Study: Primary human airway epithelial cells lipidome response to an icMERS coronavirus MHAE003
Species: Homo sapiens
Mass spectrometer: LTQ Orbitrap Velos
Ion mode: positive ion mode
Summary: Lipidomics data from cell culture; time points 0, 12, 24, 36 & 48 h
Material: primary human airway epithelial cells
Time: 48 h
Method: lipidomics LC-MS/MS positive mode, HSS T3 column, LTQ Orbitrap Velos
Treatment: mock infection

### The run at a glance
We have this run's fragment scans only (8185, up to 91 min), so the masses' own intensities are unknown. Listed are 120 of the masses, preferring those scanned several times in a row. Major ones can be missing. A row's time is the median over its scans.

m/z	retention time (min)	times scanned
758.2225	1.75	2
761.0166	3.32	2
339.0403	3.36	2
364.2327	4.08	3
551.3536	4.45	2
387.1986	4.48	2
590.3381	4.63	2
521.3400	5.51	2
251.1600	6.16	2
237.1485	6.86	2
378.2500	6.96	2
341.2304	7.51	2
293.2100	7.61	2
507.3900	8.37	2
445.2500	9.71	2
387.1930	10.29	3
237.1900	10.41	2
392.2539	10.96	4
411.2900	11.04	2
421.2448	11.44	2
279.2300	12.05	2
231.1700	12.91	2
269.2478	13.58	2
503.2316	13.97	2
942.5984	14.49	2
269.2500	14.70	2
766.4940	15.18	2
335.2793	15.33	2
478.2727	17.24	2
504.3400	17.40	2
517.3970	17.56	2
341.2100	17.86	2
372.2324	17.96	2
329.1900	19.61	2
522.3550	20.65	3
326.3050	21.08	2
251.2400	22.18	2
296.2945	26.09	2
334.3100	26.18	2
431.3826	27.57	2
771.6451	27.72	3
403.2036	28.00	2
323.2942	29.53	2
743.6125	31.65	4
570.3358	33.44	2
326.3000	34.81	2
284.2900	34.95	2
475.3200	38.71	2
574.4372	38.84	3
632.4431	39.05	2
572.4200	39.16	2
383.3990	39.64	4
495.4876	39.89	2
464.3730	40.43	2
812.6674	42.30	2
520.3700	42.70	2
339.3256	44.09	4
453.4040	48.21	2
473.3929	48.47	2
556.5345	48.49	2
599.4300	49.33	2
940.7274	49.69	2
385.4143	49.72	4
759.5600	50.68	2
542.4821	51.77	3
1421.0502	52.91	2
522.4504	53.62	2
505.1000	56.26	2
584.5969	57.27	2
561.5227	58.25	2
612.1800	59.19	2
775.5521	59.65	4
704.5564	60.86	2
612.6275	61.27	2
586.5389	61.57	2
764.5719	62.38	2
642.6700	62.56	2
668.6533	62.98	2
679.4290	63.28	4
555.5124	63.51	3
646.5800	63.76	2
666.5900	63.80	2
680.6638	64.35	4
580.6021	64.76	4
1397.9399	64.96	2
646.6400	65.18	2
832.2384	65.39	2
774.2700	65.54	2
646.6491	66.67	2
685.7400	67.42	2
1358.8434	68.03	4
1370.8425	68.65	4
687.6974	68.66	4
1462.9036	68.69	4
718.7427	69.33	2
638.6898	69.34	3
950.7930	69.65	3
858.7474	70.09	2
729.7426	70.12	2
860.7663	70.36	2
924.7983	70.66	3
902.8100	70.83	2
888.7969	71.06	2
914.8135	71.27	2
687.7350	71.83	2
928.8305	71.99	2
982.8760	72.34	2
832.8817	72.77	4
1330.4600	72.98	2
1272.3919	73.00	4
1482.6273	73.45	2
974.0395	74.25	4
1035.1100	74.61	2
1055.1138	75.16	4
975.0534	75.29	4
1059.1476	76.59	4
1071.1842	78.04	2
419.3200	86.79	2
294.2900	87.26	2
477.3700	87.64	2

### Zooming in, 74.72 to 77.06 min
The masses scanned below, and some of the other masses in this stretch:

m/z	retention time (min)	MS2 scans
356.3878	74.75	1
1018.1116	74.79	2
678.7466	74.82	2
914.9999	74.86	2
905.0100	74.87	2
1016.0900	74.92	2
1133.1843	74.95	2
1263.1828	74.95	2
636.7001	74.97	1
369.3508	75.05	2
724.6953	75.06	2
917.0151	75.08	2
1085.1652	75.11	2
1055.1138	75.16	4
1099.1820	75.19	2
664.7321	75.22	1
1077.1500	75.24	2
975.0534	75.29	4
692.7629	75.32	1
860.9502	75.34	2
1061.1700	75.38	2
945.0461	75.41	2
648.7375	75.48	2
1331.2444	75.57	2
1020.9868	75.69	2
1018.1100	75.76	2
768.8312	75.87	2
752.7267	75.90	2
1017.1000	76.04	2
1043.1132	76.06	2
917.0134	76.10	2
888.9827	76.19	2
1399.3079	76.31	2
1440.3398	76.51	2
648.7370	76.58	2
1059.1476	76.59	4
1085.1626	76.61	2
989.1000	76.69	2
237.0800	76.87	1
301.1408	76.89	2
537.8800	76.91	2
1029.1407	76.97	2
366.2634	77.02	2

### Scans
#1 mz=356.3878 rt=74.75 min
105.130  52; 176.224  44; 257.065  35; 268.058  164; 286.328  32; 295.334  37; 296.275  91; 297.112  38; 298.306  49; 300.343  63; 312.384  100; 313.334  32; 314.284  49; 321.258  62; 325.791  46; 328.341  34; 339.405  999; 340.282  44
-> Best ion formula, uncertain: C23H50NO+. This scan alone may not settle the call. Much of the strong signal is not assigned to this ion.

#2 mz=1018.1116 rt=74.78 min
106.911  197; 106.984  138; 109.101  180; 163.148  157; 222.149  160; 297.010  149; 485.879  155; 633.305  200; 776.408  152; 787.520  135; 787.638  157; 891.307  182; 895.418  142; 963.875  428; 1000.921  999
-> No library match. Formula: undetermined. Fragments with one fitting formula: 163.148 C12H19+, 109.101 C8H13+.

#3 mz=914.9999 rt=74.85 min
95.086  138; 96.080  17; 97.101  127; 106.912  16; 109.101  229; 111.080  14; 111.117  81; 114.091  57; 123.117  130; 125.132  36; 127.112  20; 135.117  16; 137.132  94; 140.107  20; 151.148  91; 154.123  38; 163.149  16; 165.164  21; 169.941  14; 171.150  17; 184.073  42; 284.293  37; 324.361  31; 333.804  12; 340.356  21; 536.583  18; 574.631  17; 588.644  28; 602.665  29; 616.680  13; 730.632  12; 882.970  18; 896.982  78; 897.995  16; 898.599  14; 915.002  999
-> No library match. Formula: undetermined. Fragments with one fitting formula: 171.150 C9H19N2O+, 165.164 C12H21+, 163.149 C12H19+, 151.148 C11H19+, 137.132 C10H17+, 135.117 C10H15+, 125.132 C9H17+, 123.117 C9H15+, 111.117 C8H15+, 109.101 C8H13+, 97.101 C7H13+, 96.080 C6H10N+, 95.086 C7H11+.

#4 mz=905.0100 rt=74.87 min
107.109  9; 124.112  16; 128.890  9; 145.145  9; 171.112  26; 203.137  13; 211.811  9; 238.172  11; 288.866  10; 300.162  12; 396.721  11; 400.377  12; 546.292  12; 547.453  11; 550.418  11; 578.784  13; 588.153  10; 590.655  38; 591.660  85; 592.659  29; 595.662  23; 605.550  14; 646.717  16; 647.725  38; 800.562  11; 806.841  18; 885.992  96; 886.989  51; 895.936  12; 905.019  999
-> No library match. Formula: undetermined. Fragments with one fitting formula: 145.145 C6H17N4+, 124.112 C8H14N+.

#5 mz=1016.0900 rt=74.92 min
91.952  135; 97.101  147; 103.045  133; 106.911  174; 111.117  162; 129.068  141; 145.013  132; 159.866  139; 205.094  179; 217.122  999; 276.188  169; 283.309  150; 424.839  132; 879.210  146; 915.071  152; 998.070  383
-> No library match. Formula: undetermined. Fragments with one fitting formula: 111.117 C8H15+, 97.101 C7H13+.

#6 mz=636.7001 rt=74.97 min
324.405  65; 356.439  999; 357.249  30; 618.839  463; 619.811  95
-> Best ion formula, uncertain: C43H90NO+. This scan alone may not settle the call.

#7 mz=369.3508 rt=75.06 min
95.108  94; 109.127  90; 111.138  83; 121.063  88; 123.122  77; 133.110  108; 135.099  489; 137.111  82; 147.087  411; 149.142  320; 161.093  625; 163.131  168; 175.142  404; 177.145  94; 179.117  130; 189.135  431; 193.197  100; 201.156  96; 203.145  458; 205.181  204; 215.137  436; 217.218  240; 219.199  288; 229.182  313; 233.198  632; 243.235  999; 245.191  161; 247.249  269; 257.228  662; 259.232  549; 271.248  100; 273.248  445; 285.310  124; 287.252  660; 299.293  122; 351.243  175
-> Best ion formula, uncertain: C27H45+. Much of the strong signal is not assigned to this ion.

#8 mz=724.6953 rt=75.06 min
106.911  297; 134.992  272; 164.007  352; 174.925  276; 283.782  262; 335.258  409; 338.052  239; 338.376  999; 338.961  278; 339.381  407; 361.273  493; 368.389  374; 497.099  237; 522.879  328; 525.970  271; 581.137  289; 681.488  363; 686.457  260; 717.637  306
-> Best ion formula, uncertain: C49H90NO2+. This scan alone may not settle the call.

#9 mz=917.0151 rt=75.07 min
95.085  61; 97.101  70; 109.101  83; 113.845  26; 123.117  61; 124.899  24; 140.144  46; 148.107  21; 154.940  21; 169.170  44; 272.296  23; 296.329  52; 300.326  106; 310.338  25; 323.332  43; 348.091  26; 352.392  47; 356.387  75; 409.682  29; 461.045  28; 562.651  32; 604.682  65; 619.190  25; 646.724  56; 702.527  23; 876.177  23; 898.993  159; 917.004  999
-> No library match. Formula: undetermined. Fragments with one fitting formula: 169.170 C10H21N2+, 140.144 C9H18N+, 123.117 C9H15+, 109.101 C8H13+, 97.101 C7H13+, 95.085 C7H11+.

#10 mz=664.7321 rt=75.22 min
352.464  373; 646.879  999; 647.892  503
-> Reads as inorganic or metal-containing ion. This scan alone may not settle the call. Confidence 0.78.

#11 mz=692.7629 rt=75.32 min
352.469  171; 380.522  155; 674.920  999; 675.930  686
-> Reads as inorganic or metal-containing ion. This scan alone may not settle the call. Confidence 0.77.

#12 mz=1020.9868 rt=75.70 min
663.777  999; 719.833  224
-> Best ion formula, uncertain: C65H130NO6+.

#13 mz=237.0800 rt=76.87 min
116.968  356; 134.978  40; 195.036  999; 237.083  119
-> Reads as inorganic or metal-containing ion. Confidence 0.93.

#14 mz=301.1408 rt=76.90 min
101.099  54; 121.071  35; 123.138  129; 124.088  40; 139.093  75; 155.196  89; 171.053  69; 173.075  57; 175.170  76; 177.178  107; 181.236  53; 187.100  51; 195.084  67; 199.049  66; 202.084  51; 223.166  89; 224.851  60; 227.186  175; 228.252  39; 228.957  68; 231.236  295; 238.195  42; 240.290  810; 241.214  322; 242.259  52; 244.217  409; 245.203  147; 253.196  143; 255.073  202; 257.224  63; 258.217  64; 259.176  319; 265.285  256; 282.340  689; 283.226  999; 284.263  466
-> Best ion formula, uncertain: C16H22NaO4+. This scan alone may not settle the call.

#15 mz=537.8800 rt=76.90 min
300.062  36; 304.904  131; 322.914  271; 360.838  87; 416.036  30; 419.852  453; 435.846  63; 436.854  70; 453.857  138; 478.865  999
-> Reads as inorganic or metal-containing ion. Confidence 0.80.

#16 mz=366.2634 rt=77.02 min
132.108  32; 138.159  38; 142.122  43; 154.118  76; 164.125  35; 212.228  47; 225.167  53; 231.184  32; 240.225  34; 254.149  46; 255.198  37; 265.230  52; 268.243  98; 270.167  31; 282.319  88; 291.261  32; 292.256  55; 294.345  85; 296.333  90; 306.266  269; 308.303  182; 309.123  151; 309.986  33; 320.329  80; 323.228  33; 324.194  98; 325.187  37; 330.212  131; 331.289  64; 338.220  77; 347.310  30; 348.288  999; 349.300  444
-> Best ion formula, uncertain: C21H36NO4+. This scan alone may not settle the call. Much of the strong signal is not assigned to this ion.

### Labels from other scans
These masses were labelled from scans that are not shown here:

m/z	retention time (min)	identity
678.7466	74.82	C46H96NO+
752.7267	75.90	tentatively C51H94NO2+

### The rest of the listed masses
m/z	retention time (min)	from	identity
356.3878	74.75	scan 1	tentatively C23H50NO+ (the spectrum may be mixed)
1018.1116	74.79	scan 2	unassigned
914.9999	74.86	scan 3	unassigned
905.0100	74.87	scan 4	unassigned
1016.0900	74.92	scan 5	unassigned
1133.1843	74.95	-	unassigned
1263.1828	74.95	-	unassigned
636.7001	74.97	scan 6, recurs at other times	tentatively C43H90NO+ (perhaps background, or a peak's tail)
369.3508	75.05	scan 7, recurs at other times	tentatively C27H45+ (the spectrum may be mixed) (perhaps background, or a peak's tail)
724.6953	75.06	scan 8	tentatively C49H90NO2+
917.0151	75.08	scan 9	unassigned
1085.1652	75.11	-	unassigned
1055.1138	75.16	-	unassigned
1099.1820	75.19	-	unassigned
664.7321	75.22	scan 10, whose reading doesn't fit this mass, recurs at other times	unassigned (perhaps background, or a peak's tail)
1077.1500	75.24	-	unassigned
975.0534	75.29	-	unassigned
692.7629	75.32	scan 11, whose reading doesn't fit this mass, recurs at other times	unassigned (perhaps background, or a peak's tail)
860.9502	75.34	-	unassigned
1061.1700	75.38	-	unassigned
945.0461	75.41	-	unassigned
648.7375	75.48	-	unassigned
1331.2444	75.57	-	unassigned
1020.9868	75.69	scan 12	tentatively C65H130NO6+
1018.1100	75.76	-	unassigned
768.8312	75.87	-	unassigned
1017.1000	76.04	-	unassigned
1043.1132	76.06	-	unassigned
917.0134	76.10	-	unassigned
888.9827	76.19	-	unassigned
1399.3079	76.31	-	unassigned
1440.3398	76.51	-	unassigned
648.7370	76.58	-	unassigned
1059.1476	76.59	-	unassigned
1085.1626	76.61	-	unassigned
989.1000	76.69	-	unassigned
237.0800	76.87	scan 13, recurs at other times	probably an inorganic or metal-containing ion (perhaps background, or a peak's tail)
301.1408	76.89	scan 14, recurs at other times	tentatively C16H22NaO4+ (perhaps background, or a peak's tail)
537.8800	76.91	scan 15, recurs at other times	probably an inorganic or metal-containing ion (perhaps background, or a peak's tail)
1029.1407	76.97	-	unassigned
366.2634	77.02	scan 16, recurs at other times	tentatively C21H36NO4+ (the spectrum may be mixed) (perhaps background, or a peak's tail)